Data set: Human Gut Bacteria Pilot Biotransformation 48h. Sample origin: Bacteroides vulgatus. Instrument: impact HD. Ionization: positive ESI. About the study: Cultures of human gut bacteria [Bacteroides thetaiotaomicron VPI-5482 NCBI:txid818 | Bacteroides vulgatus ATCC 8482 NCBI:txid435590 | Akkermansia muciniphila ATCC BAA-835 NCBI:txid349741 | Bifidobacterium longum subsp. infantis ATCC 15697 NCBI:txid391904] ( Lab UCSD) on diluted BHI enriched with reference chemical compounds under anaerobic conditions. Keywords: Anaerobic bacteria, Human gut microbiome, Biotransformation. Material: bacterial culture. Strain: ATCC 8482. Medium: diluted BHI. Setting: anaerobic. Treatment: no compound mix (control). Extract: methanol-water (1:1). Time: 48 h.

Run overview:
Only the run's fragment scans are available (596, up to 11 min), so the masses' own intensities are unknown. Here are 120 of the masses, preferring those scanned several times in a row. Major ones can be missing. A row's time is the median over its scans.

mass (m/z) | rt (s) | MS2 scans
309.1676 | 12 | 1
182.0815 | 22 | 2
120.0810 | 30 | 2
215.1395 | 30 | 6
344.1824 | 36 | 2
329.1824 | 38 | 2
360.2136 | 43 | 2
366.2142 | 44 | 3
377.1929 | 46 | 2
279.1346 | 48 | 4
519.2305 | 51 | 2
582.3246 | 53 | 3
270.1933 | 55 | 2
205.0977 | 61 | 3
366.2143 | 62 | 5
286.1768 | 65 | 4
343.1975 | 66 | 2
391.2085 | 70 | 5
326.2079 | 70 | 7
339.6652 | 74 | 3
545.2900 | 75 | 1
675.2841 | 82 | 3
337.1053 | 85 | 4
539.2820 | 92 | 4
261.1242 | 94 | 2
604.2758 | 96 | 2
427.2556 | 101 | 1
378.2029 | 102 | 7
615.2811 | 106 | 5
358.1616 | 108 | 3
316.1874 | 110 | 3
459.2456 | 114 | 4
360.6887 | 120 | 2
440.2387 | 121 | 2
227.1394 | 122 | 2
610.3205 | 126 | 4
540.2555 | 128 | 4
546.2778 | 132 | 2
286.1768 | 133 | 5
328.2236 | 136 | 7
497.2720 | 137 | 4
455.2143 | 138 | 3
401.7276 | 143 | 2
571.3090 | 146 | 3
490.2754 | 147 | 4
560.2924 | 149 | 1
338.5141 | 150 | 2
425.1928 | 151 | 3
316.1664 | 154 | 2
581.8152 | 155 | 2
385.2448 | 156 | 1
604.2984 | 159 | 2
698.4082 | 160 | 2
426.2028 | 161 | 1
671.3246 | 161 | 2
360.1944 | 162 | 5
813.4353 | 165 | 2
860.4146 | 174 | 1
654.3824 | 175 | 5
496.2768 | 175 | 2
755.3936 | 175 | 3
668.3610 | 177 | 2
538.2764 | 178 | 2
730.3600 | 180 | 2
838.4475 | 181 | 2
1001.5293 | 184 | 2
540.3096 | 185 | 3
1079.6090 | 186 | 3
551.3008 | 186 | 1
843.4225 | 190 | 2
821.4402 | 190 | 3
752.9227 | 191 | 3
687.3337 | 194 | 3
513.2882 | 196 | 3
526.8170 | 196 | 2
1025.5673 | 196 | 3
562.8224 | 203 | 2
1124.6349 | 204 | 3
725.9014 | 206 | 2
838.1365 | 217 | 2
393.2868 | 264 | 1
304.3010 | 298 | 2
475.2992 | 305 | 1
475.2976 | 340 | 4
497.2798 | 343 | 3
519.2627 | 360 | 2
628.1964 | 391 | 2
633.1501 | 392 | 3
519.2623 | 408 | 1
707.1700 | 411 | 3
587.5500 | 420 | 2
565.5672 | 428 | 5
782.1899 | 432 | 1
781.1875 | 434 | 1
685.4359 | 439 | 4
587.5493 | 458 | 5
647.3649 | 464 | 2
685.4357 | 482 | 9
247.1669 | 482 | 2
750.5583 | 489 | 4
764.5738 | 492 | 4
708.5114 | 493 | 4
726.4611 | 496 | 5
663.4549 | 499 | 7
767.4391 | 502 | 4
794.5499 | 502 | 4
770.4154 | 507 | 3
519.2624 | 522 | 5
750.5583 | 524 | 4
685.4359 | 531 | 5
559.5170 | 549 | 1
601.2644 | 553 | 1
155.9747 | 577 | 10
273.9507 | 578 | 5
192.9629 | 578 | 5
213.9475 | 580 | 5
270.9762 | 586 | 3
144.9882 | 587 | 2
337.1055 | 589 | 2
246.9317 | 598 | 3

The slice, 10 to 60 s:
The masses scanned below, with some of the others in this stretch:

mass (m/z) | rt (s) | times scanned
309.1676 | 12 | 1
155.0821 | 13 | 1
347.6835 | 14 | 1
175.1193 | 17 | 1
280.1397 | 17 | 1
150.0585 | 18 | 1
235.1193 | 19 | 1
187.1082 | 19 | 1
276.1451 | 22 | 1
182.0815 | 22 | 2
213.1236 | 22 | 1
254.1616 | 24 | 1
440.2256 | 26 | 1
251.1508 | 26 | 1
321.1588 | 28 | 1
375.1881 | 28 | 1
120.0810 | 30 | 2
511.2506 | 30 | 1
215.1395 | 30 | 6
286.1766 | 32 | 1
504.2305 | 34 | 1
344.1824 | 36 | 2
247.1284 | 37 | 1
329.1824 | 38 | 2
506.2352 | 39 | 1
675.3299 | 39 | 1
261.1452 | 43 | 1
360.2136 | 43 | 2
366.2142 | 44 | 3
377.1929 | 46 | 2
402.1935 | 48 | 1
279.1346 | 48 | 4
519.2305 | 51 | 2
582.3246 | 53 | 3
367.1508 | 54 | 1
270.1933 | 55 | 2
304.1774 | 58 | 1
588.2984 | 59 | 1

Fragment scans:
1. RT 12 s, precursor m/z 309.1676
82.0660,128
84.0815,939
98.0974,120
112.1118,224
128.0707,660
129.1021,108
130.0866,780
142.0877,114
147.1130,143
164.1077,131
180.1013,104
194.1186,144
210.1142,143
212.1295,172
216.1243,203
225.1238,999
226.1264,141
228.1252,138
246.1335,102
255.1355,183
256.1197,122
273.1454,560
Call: Likely fructosyl-lysine, NC(CCCCNCC(=O)C(O)C(O)C(O)CO)C(=O)O (C12H24N2O7, [M+H]+).
Chance of each structure for C12H24N2O7 [M+H]+: fructosyl-lysine, NC(CCCCNCC(=O)C(O)C(O)C(O)CO)C(=O)O: 0.78 | something else: 0.22
Annotated peaks: 273.1454: C12H21N2O5+ (loss of 2 H2O) | 246.1335: C11H20NO5+ (loss of CH5NO2) | 225.1238: C11H17N2O3+ | 216.1243: C10H18NO4+ (loss of C2H7NO3) | 212.1295: C11H18NO3+ | 194.1186: C11H16NO2+ | 180.1013: C10H14NO2+ | 164.1077: C10H14NO+ | 147.1130: C6H15N2O2+ (*NCCCCC(N)C(=O)O) | 130.0866: C6H12NO2+ (*CCCCC(N)C(=O)O) | 129.1021: C6H13N2O+ (loss of C6H12O6) | 128.0707: C6H10NO2+ (loss of C6H15NO5) | 112.1118: C7H14N+ (loss of C5H11NO7) | 98.0974: C6H12N+ | 84.0815: C5H10N+ | 82.0660: C5H8N+

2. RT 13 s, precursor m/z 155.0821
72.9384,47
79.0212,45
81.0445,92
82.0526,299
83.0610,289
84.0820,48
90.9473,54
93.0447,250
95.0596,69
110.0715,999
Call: The ion is C7H11N2O2+.

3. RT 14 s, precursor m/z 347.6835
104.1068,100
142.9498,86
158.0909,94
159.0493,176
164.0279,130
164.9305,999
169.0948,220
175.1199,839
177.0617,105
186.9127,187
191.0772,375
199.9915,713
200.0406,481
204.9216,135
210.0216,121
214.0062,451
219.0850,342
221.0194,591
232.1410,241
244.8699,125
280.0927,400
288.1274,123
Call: Fragments with one fitting formula: 104.1068 C5H14NO+.

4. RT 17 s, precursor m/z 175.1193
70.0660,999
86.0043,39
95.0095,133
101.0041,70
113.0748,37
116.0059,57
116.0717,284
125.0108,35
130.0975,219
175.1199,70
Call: Likely Arginine, NC(N)=NCCCC(N)C(=O)O (C6H14N4O2, [M+H]+).
Chance of each structure for C6H14N4O2 [M+H]+: Arginine, NC(N)=NCCCC(N)C(=O)O: 0.82 | something else: 0.18
Annotated peaks: 175.1199: precursor | 130.0975: C5H12N3O+ (loss of CH3NO) | 116.0717: C5H10NO2+ (*CCCC(N)C(=O)O) | 70.0660: C4H8N+ (loss of C2H7N3O2)

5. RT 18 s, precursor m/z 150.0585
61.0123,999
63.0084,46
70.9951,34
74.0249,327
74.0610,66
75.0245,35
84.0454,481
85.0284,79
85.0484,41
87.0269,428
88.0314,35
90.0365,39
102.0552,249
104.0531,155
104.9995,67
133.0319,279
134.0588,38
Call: Best structure, with high confidence: Methionine, CSCCC(N)C(=O)O (C5H11NO2S, [M+H]+).
Chance of each structure for C5H11NO2S [M+H]+: Methionine, CSCCC(N)C(=O)O: 0.96 | something else: 0.04
Annotated peaks: 133.0319: C5H9O2S+ (loss of NH3) | 104.0531: C4H10NS+ (loss of CH2O2) | 102.0552: C4H8NO2+ (loss of CH4S) | 87.0269: C4H7S+ (loss of CH5NO2) | 85.0284: C4H5O2+ | 84.0454: C4H6NO+ | 74.0610: C3H8NO+ (loss of C2H4OS)

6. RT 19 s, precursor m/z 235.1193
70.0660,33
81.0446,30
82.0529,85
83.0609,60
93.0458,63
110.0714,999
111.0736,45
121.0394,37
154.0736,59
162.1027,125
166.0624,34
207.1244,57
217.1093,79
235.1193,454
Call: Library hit: Cyclo(his-pro); C11H14N4O2; [M+H]+; O=C1NC(Cc2cnc[nH]2)C(=O)N2CCCC12. A positional isomer or stereoisomer could give the same spectrum.
Annotated peaks: 235.1193: precursor | 217.1093: C11H13N4O+ (loss of H2O) | 207.1244: C10H15N4O+ (loss of CO) | 166.0624: C7H8N3O2+ (loss of C4H7N) | 162.1027: C9H12N3+ (loss of C2H3NO2) | 121.0394: C6H5N2O+ (loss of C5H10N2O) | 110.0714: C5H8N3+ (loss of C6H7NO2) | 93.0458: C5H5N2+ (loss of C6H10N2O2) | 83.0609: C4H7N2+ (loss of C7H8N2O2) | 81.0446: C4H5N2+ (loss of C7H10N2O2) | 70.0660: C4H8N+ (loss of C7H7N3O2)

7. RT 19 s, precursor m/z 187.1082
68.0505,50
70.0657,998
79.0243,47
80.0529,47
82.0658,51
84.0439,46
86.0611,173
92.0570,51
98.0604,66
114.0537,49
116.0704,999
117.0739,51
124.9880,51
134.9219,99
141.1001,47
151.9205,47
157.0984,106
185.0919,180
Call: Ion C8H15N2O3+, likely [M+H]+ of C8H14N2O3; structure open. Likely class: Carboxylic acids and derivatives.
Chance of each structure for C8H14N2O3 [M+H]+: Alanyl-proline, CC(N)C(=O)N1CCCC1C(=O)O: 0.32 | something else: 0.68
Annotated peaks: 157.0984: C7H13N2O2+ (loss of CH2O) | 116.0704: C5H10NO2+ (loss of C3H5NO) | 98.0604: C5H8NO+ (loss of C3H7NO2) | 86.0611: C4H8NO+ (loss of C4H7NO2) | 84.0439: C4H6NO+ (loss of C4H9NO2) | 82.0658: C5H8N+ (loss of C3H7NO3) | 70.0657: C4H8N+ (loss of C4H7NO3) | 68.0505: C4H6N+ (loss of C4H9NO3)

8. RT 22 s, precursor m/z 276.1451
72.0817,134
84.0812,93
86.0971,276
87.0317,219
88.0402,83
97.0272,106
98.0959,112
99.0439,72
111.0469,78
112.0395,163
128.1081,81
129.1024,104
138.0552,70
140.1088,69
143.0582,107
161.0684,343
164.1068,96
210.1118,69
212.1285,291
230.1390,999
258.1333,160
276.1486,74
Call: The ion is C12H22NO6+. Likely class: Carboxylic acids and derivatives.
Annotated peaks: 258.1333: C12H20NO5+ (loss of H2O) | 230.1390: C11H20NO4+ (loss of CH2O2) | 212.1285: C11H18NO3+ (loss of CH2O2 + H2O) | 164.1068: C10H14NO+ | 138.0552: C7H8NO2+ | 128.1081: C7H14NO+ (loss of C5H8O5) | 112.0395: C5H6NO2+ (loss of C7H16O4) | 99.0439: C5H7O2+ (loss of C7H15NO4) | 98.0959: C6H12N+ (loss of C6H10O6) | 88.0402: C3H6NO2+ (loss of C9H16O4) | 86.0971: C5H12N+ (loss of C7H10O6) | 84.0812: C5H10N+ (loss of C7H12O6) | 72.0817: C4H10N+

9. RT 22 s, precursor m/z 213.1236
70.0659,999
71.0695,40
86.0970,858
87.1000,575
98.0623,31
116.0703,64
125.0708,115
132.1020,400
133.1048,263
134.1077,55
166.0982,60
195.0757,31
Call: [M+H]+ of C10H16N2O3; a weak lead is Pro-Pro, O=C(O)C1CCCN1C(=O)C1CCCN1 or something close to it. Likely class: Carboxylic acids and derivatives.
Annotated peaks: 132.1020: C6H14NO2+ (loss of C4H3NO) | 125.0708: C6H9N2O+ (loss of C4H8O2) | 116.0703: C5H10NO2+ (loss of C5H7NO) | 86.0970: C5H12N+ (loss of C5H5NO3) | 70.0659: C4H8N+ (loss of C6H9NO3)

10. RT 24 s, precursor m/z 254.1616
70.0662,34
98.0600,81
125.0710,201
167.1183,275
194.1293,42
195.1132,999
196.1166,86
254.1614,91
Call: [M+H]+ of C11H19N5O2; a weak lead is Verpacamide A, NC(N)=NCCCC1NC(=O)C2CCCN2C1=O or something close to it.
Annotated peaks: 254.1614: precursor | 195.1132: C10H15N2O2+ (loss of CH5N3) | 194.1293: C10H16N3O+ (loss of CH4N2O) | 167.1183: C9H15N2O+ (loss of C2H5N3O) | 125.0710: C6H9N2O+ (loss of C5H11N3O) | 98.0600: C5H8NO+ (loss of C6H12N4O)

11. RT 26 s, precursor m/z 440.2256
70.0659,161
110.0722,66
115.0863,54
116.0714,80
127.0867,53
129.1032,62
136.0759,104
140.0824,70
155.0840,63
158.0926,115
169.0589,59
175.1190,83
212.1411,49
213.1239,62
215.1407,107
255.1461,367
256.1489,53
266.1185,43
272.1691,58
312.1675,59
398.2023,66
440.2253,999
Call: Ion C18H30N7O6+, likely [M+H]+ of C18H29N7O6; structure open.
Chance of each structure for C18H29N7O6 [M+H]+: N=C(N)NCCCC(NC(=O)C1CCCN1C(=O)CNC(=O)C1CCC(=O)N1)C(=O)O (in silico): 0.12 | something else: 0.88
Annotated peaks: 440.2253: precursor | 312.1675: C13H22N5O4+ (loss of C5H8N2O2) | 255.1461: C11H19N4O3+ (loss of C7H11N3O3) | 213.1239: C10H17N2O3+ | 175.1190: C6H15N4O2+ | 158.0926: C6H12N3O2+ | 140.0824: C6H10N3O+ | 136.0759: C8H10NO+ | 129.1032: C6H13N2O+ | 127.0867: C6H11N2O+ | 116.0714: C5H10NO2+ | 115.0863: C5H11N2O+ | 110.0722: C5H8N3+ | 70.0659: C4H8N+

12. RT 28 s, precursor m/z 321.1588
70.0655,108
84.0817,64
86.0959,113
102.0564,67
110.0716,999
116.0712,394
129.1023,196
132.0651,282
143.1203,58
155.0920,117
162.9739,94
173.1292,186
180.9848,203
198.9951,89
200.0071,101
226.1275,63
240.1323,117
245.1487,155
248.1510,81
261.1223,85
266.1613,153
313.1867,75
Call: Fragments with one fitting formula: 173.1292 C8H17N2O2+, 129.1023 C6H13N2O+, 116.0712 C5H10NO2+, 110.0716 C5H8N3+, 70.0655 C4H8N+.

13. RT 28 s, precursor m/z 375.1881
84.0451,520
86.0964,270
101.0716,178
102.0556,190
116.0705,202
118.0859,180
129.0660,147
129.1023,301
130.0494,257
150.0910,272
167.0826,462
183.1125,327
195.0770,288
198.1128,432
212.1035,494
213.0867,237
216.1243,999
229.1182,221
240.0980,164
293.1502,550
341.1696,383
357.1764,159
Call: Ion C15H27N4O7+, likely [M+H]+ of C15H26N4O7; structure open.
Chance of each structure for C15H26N4O7 [M+H]+: Gln-Glu-Val, CC(C)C(NC(=O)C(CCC(=O)O)NC(=O)C(N)CCC(N)=O)C(=O)O: 0.09 | Glu-Gln-Val, CC(C)C(NC(=O)C(CCC(N)=O)NC(=O)C(N)CCC(=O)O)C(=O)O: 0.04 | something else: 0.87
Annotated peaks: 357.1764: C15H25N4O6+ (loss of H2O) | 240.0980: C10H14N3O4+ (loss of C5H13NO3) | 229.1182: C10H17N2O4+ (loss of C5H10N2O3) | 216.1243: C10H18NO4+ (loss of C5H9N3O3) | 213.0867: C9H13N2O4+ (loss of C6H14N2O3) | 212.1035: C9H14N3O3+ (loss of C6H13NO4) | 198.1128: C10H16NO3+ (loss of C5H11N3O4) | 195.0770: C9H11N2O3+ (loss of C6H16N2O4) | 183.1125: C9H15N2O2+ (loss of C6H12N2O5) | 167.0826: C8H11N2O2+ | 150.0910: C9H12NO+ | 130.0494: C5H8NO3+ | 129.1023: C6H13N2O+ | 129.0660: C5H9N2O2+ | 118.0859: C5H12NO2+ | 116.0705: C5H10NO2+ | 102.0556: C4H8NO2+ | 101.0716: C4H9N2O+ | 86.0964: C5H12N+ | 84.0451: C4H6NO+

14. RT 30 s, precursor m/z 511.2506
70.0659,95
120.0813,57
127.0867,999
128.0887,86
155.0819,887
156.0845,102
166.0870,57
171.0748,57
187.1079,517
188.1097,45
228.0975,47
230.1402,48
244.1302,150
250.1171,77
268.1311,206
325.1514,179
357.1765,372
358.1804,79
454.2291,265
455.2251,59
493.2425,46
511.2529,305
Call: [M+H]+ of C22H34N6O8; a weak lead is CC(NC(=O)C1CCCN1C(=O)CNC(=O)C1CC(O)CN1C(=O)C1CCCN1C(=O)CN)C(=O)O or something close to it.
Annotated peaks: 511.2529: precursor | 493.2425: C22H33N6O7+ (loss of H2O) | 455.2251: C19H31N6O7+ (loss of C3H4O) | 454.2291: C20H32N5O7+ (loss of C2H3NO) | 357.1765: C15H25N4O6+ (loss of C7H10N2O2) | 325.1514: C14H21N4O5+ (loss of C8H14N2O3) | 268.1311: C14H20O5+• | 244.1302: C10H18N3O4+ | 230.1402: C12H16N5+ | 228.0975: C9H14N3O4+ | 187.1079: C8H15N2O3+ | 166.0870: C9H12NO2+ | 155.0819: C7H11N2O2+ | 127.0867: C6H11N2O+ | 120.0813: C8H10N+ | 70.0659: C4H8N+

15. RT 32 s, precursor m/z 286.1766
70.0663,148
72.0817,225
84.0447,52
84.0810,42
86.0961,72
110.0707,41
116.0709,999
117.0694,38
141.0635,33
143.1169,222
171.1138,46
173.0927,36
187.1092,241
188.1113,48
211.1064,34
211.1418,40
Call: Ion C13H24N3O4+, likely [M+H]+ of C13H23N3O4; structure open. This scan alone may not settle the call.
Chance of each structure for C13H23N3O4 [M+H]+: Ala-Val-Pro, CC(N)C(=O)NC(C(=O)N1CCCC1C(=O)O)C(C)C: 0.46 | Val-Ala-Pro, CC(NC(=O)C(N)C(C)C)C(=O)N1CCCC1C(=O)O: 0.04 | CC(C)CC(N)C(=O)NCC(=O)N1CCCC1C(=O)O: 0.03 | something else: 0.47
Annotated peaks: 171.1138: C8H15N2O2+ (loss of C5H9NO2) | 116.0709: C5H10NO2+ (loss of C8H14N2O2) | 110.0707: C5H8N3+ (loss of C8H16O4) | 86.0961: C5H12N+ | 84.0810: C5H10N+ | 84.0447: C4H6NO+ | 72.0817: C4H10N+

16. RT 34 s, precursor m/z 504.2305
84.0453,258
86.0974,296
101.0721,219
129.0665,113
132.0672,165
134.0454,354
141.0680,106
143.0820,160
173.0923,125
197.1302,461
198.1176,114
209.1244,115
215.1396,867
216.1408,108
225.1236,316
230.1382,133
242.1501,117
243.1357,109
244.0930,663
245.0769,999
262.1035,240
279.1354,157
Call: Ion C20H34N5O10+, likely [M+H]+ of C20H33N5O10; structure open. This scan alone may not settle the call.
Chance of each structure for C20H33N5O10 [M+H]+: CC(C)CC(NC(=O)C(N)CCC(=O)O)C(=O)NC(CCC(N)=O)C(=O)NC(CC(=O)O)C(=O)O (in silico): 0.10 | something else: 0.90
Annotated peaks: 262.1035: C9H16N3O6+ | 245.0769: C9H13N2O6+ | 244.0930: C9H14N3O5+ | 242.1501: C11H20N3O3+ | 230.1382: C11H20NO4+ | 225.1236: C11H17N2O3+ | 215.1396: C10H19N2O3+ | 209.1244: C6H17N4O4+ | 173.0923: C7H13N2O3+ | 143.0820: C6H11N2O2+ | 129.0665: C5H9N2O2+ | 86.0974: C5H12N+ | 84.0453: C4H6NO+

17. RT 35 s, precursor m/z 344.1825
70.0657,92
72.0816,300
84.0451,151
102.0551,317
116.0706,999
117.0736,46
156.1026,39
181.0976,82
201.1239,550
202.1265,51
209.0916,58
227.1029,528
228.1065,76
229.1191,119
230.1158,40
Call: [M+H]+ of C15H25N3O6; a weak lead is Glu-Val-Pro, CC(C)C(NC(=O)C(N)CCC(=O)O)C(=O)N1CCCC1C(=O)O or something close to it.
Annotated peaks: 229.1191: C10H17N2O4+ (loss of C5H9NO2) | 227.1029: C10H15N2O4+ (loss of C5H11NO2) | 209.0916: C10H13N2O3+ (loss of C5H13NO3) | 201.1239: C9H17N2O3+ (loss of C6H9NO3) | 181.0976: C9H13N2O2+ (loss of C6H13NO4) | 116.0706: C5H10NO2+ | 102.0551: C4H8NO2+ | 84.0451: C4H6NO+ | 72.0816: C4H10N+ | 70.0657: C4H8N+

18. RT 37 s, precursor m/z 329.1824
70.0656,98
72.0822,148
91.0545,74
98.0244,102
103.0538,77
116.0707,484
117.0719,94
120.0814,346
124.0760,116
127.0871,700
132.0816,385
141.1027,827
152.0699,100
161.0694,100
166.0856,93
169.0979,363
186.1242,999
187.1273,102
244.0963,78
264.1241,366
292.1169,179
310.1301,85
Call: Ion C14H25N4O5+, likely [M+H]+ of C14H24N4O5; structure open.
Chance of each structure for C14H24N4O5 [M+H]+: Asn-Val-Pro, CC(C)C(NC(=O)C(N)CC(N)=O)C(=O)N1CCCC1C(=O)O: 0.41 | something else: 0.59
Annotated peaks: 186.1242: C8H16N3O2+ (loss of C6H9NO3) | 169.0979: C8H13N2O2+ (loss of C6H12N2O3) | 141.1027: C7H13N2O+ (loss of C7H12N2O4) | 132.0816: C9H10N+ (loss of C5H15N3O5) | 127.0871: C6H11N2O+ | 124.0760: C7H10NO+ | 120.0814: C8H10N+ | 116.0707: C5H10NO2+ | 103.0538: C8H7+ | 98.0244: C4H4NO2+ | 91.0545: C7H7+ | 70.0656: C4H8N+

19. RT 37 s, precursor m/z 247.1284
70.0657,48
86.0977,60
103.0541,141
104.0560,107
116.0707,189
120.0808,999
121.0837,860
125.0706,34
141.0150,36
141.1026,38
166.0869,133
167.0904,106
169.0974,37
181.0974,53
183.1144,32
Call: [M+H]+ of C10H18N2O5; a weak lead is aspartylleucine, CC(C)CC(NC(=O)C(N)CC(=O)O)C(=O)O or something close to it. Likely class: Carboxylic acids and derivatives.
Chance of each structure for C10H18N2O5 [M+H]+: aspartylleucine, CC(C)CC(NC(=O)C(N)CC(=O)O)C(=O)O: 0.24 | something else: 0.76
Annotated peaks: 181.0974: C9H13N2O2+ | 166.0869: C9H12NO2+ | 120.0808: C8H10N+ | 116.0707: C5H10NO2+ (loss of C5H9NO3) | 103.0541: C8H7+ | 70.0657: C4H8N+ (loss of C6H11NO5)

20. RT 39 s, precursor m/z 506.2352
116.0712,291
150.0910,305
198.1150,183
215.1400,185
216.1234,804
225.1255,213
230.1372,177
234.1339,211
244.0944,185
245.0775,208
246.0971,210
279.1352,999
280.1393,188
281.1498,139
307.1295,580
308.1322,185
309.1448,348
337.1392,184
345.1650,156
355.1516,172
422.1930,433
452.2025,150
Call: Ion C21H36N3O11+, likely [M+H]+ of C21H35N3O11; structure open.
Chance of each structure for C21H35N3O11 [M+H]+: CC(C)C(NCC(=O)C(O)C(O)C(O)CO)C(=O)NC(CCC(=O)O)C(=O)N1CCCC1C(=O)O (in silico): 0.13 | something else: 0.87
Annotated peaks: 452.2025: C21H30N3O8+ (loss of 3 H2O) | 422.1930: C20H28N3O7+ | 355.1516: C16H23N2O7+ (loss of C5H13NO4) | 309.1448: C15H21N2O5+ (loss of C6H15NO6) | 281.1498: C14H21N2O4+ | 279.1352: C14H19N2O4+ | 246.0971: C10H16NO6+ | 245.0775: C9H13N2O6+ | 244.0944: C11H16O6+• | 234.1339: C10H20NO5+ | 225.1255: C14H15N3+• | 216.1234: C10H18NO4+ | 215.1400: C10H19N2O3+ | 198.1150: C13H14N2+• | 150.0910: C9H12NO+ | 116.0712: C5H10NO2+

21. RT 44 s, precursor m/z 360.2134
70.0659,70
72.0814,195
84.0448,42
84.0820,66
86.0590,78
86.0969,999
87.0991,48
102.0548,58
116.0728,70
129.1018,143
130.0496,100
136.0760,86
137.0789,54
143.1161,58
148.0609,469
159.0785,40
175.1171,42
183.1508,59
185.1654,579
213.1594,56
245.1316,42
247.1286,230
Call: Ion C16H30N3O6+, likely [M+H]+ of C16H29N3O6; structure open.
Chance of each structure for C16H29N3O6 [M+H]+: Leu-Val-Glu, CC(C)CC(N)C(=O)NC(C(=O)NC(CCC(=O)O)C(=O)O)C(C)C: 0.18 | Ile-Val-Glu, CCC(C)C(N)C(=O)NC(C(=O)NC(CCC(=O)O)C(=O)O)C(C)C: 0.09 | Val-Leu-Glu, CC(C)CC(NC(=O)C(N)C(C)C)C(=O)NC(CCC(=O)O)C(=O)O: 0.04 | something else: 0.69
Annotated peaks: 247.1286: C10H19N2O5+ (loss of C6H11NO) | 213.1594: C11H21N2O2+ (loss of C5H9NO4) | 185.1654: C10H21N2O+ (loss of C6H9NO5) | 148.0609: C5H10NO4+ | 136.0760: C8H10NO+ | 130.0496: C5H8NO3+ | 129.1018: C6H13N2O+ | 102.0548: C4H8NO2+ | 86.0969: C5H12N+ | 84.0448: C4H6NO+ | 72.0814: C4H10N+ | 70.0659: C4H8N+

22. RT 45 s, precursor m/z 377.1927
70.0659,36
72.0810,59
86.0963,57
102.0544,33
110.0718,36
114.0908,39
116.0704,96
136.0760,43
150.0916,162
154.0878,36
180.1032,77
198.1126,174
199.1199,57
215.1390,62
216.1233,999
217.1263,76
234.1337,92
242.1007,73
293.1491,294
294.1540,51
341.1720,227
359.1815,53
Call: Ion C16H29N2O8+, likely [M+H]+ of C16H28N2O8; structure open.
Chance of each structure for C16H28N2O8 [M+H]+: CC(C)C(NCC(=O)C(O)C(O)C(O)CO)C(=O)N1CCCC1C(=O)O (in silico): 0.14 | something else: 0.86
Annotated peaks: 359.1815: C16H27N2O7+ (loss of H2O) | 341.1720: C16H25N2O6+ (loss of 2 H2O) | 293.1491: C15H21N2O4+ | 234.1337: C10H20NO5+ (loss of C6H9NO3) | 216.1233: C10H18NO4+ (loss of C6H11NO4) | 215.1390: C10H19N2O3+ (loss of C6H10O5) | 198.1126: C10H16NO3+ (loss of C6H13NO5) | 180.1032: C10H14NO2+ (loss of C6H15NO6) | 150.0916: C9H12NO+ | 136.0760: C8H10NO+ | 116.0704: C5H10NO2+ | 86.0963: C5H12N+ | 72.0810: C4H10N+

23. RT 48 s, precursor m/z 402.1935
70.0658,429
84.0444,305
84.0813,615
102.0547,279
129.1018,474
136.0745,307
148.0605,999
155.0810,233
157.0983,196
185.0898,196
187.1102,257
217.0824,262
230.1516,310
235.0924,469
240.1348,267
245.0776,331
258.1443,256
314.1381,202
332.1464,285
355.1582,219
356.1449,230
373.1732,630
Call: Fragments with one fitting formula: 148.0605 C5H10NO4+, 102.0547 C4H8NO2+, 84.0813 C5H10N+, 84.0444 C4H6NO+.

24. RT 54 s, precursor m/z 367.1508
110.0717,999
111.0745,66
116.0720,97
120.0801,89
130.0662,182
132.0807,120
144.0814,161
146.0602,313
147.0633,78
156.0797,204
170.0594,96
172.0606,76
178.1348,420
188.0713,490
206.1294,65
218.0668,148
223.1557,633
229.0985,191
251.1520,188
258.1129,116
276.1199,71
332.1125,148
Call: The ion is C17H23N2O7+.
Annotated peaks: 332.1125: C17H18NO6+ (loss of H2O + NH3) | 258.1129: C15H16NO3+ (loss of C2H7NO4) | 251.1520: C14H21NO3+• | 229.0985: C13H13N2O2+ (loss of C4H10O5) | 218.0668: C8H12NO6+ (loss of C9H11NO) | 188.0713: C11H10NO2+ (loss of C6H13NO5) | 178.1348: C12H18O+• | 172.0606: C7H10NO4+ (loss of C10H13NO3) | 170.0594: C11H8NO+ (loss of C6H15NO6) | 146.0602: C9H8NO+ | 144.0814: C10H10N+ | 132.0807: C9H10N+ | 130.0662: C9H8N+ | 120.0801: C8H10N+

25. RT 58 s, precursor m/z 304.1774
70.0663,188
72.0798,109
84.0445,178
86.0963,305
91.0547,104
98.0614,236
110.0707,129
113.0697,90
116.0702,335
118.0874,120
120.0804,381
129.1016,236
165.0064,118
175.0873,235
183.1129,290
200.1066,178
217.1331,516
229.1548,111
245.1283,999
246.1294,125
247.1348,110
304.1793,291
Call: [M+H]+ of C15H21N5O2; probably N=C(N)NCCCC1NC(=O)C(Cc2ccccc2)NC1=O or a near isomer. Likely class: Carboxylic acids and derivatives.
Annotated peaks: 304.1793: precursor | 245.1283: C14H17N2O2+ (loss of CH5N3) | 217.1331: C13H17N2O+ (loss of C2H5N3O) | 200.1066: C13H14NO+ (loss of C2H8N4O) | 183.1129: C9H15N2O2+ (loss of C6H7N3) | 175.0873: C10H11N2O+ (loss of C5H11N3O) | 129.1016: C6H13N2O+ (loss of C9H9N3O) | 120.0804: C8H10N+ (loss of C7H12N4O2) | 118.0874: C5H12NO2+ (loss of C10H10N4) | 116.0702: C5H10NO2+ (loss of C10H12N4) | 110.0707: C5H8N3+ (loss of C10H14N2O2) | 91.0547: C7H7+ | 86.0963: C5H12N+ | 84.0445: C4H6NO+

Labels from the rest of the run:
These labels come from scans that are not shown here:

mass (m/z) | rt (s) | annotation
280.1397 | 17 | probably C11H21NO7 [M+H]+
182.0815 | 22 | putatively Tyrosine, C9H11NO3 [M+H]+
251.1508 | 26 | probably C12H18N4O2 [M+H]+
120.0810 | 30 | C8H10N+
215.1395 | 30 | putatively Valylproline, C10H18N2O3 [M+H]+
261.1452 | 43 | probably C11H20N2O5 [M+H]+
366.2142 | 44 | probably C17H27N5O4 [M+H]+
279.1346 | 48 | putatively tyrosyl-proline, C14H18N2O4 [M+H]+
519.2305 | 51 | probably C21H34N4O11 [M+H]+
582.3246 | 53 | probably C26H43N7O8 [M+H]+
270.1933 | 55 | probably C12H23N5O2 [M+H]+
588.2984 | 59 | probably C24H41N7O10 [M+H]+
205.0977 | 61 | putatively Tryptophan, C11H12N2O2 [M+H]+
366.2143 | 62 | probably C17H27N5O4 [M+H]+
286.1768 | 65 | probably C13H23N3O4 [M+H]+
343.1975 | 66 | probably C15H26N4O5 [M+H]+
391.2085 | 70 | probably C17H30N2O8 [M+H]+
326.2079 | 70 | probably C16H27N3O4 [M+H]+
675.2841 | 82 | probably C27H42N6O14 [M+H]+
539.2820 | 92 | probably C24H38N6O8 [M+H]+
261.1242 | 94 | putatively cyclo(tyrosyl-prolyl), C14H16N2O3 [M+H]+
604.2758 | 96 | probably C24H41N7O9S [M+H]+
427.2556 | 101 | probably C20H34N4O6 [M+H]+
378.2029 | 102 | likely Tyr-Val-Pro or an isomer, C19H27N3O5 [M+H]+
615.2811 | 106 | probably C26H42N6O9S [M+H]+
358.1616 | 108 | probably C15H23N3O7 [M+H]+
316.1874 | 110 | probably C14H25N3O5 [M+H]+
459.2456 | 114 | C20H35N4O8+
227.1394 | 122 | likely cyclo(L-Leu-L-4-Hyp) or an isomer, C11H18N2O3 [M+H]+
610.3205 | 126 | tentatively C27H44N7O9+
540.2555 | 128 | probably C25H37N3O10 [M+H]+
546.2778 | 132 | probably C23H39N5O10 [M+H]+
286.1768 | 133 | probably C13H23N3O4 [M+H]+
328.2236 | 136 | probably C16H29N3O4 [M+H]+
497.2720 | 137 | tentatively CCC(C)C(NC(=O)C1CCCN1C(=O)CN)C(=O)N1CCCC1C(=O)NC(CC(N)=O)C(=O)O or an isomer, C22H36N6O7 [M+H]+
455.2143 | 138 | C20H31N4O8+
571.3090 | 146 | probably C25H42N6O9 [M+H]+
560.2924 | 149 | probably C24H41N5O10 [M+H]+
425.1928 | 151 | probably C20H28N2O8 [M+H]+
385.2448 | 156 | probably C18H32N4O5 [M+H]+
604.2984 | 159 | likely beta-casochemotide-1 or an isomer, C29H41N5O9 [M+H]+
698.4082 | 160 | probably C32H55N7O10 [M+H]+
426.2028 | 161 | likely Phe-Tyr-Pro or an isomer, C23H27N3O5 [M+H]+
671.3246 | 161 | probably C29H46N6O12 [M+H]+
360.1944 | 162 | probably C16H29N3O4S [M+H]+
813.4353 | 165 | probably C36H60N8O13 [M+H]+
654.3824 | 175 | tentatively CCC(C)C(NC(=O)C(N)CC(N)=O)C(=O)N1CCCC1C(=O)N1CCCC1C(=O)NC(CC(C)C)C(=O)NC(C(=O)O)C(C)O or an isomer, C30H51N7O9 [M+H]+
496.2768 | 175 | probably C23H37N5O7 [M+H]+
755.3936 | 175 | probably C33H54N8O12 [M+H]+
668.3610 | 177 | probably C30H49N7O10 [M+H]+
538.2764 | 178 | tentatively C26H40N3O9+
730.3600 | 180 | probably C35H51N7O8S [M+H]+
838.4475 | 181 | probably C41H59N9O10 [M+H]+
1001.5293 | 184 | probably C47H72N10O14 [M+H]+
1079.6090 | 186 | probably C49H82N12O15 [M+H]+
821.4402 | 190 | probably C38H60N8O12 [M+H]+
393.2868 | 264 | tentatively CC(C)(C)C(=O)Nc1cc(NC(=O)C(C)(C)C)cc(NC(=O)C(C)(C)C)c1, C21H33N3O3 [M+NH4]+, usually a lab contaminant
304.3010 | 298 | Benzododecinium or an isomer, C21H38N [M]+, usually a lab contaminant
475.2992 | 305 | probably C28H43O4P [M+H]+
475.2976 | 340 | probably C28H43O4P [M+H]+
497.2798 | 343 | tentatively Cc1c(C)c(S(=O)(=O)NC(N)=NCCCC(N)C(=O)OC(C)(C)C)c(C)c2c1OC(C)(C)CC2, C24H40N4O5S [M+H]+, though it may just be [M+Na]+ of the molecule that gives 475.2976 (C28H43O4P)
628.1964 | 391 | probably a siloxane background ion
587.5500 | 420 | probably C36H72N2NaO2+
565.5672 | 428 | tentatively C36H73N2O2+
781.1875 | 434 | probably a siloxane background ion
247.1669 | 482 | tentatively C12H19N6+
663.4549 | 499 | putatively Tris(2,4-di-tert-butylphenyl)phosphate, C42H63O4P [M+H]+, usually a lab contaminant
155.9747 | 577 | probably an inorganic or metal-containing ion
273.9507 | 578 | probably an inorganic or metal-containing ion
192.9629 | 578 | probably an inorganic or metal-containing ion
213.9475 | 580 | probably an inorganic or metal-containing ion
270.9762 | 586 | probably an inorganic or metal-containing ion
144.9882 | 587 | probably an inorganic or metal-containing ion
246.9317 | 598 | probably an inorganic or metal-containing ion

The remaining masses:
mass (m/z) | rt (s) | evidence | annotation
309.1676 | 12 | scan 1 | likely fructosyl-lysine, C12H24N2O7 [M+H]+
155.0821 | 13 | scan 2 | probably C7H11N2O2+
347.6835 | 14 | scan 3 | unknown
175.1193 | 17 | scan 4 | likely Arginine, C6H14N4O2 [M+H]+
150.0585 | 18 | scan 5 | Methionine, C5H11NO2S [M+H]+
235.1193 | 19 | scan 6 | putatively Cyclo(his-pro), C11H14N4O2 [M+H]+
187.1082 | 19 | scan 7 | probably C8H14N2O3 [M+H]+
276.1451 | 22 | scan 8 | C12H22NO6+
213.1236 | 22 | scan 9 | tentatively Pro-Pro or an isomer, C10H16N2O3 [M+H]+
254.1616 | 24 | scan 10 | tentatively Verpacamide A or an isomer, C11H19N5O2 [M+H]+
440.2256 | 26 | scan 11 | probably C18H29N7O6 [M+H]+
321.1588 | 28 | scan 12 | unknown
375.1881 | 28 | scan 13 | probably C15H26N4O7 [M+H]+
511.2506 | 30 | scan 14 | tentatively CC(NC(=O)C1CCCN1C(=O)CNC(=O)C1CC(O)CN1C(=O)C1CCCN1C(=O)CN)C(=O)O or an isomer, C22H34N6O8 [M+H]+
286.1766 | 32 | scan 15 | probably C13H23N3O4 [M+H]+
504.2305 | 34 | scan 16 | probably C20H33N5O10 [M+H]+
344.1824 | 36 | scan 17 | tentatively Glu-Val-Pro or an isomer, C15H25N3O6 [M+H]+
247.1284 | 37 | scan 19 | tentatively aspartylleucine or an isomer, C10H18N2O5 [M+H]+
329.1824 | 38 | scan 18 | probably C14H24N4O5 [M+H]+
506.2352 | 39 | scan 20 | probably C21H35N3O11 [M+H]+
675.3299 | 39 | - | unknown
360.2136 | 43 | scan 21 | probably C16H29N3O6 [M+H]+
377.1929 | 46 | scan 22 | probably C16H28N2O8 [M+H]+
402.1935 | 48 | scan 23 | unknown
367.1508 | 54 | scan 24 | C17H23N2O7+
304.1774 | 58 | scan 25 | likely N=C(N)NCCCC1NC(=O)C(Cc2ccccc2)NC1=O or an isomer, C15H21N5O2 [M+H]+
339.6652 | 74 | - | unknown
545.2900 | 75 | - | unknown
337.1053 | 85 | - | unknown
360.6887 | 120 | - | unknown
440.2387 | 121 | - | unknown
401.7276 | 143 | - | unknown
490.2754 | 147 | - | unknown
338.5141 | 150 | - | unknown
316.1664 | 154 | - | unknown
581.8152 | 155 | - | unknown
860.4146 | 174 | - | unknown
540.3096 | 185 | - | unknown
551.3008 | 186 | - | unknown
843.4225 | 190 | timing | probably [M+Na]+ of the molecule that gives 821.4402 (C38H60N8O12)
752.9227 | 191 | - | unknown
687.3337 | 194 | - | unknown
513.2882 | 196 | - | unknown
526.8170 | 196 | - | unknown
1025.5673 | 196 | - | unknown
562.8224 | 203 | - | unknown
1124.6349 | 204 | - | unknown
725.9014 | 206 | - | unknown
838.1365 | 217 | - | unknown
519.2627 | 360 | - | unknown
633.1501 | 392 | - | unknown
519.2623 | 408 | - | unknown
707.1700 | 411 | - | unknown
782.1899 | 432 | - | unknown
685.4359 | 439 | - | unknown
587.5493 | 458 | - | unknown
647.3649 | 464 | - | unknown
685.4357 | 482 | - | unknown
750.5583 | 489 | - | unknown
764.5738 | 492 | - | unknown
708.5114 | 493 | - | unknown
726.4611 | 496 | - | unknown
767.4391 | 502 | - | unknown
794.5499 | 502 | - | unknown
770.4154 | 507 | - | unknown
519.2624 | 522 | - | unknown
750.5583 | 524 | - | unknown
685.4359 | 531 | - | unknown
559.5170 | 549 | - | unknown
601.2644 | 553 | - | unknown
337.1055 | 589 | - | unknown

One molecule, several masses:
- At 190 s, 2 masses probably come from one molecule, C38H60N8O12: 821.4402 [M+H]+ and 843.4225 [M+Na]+.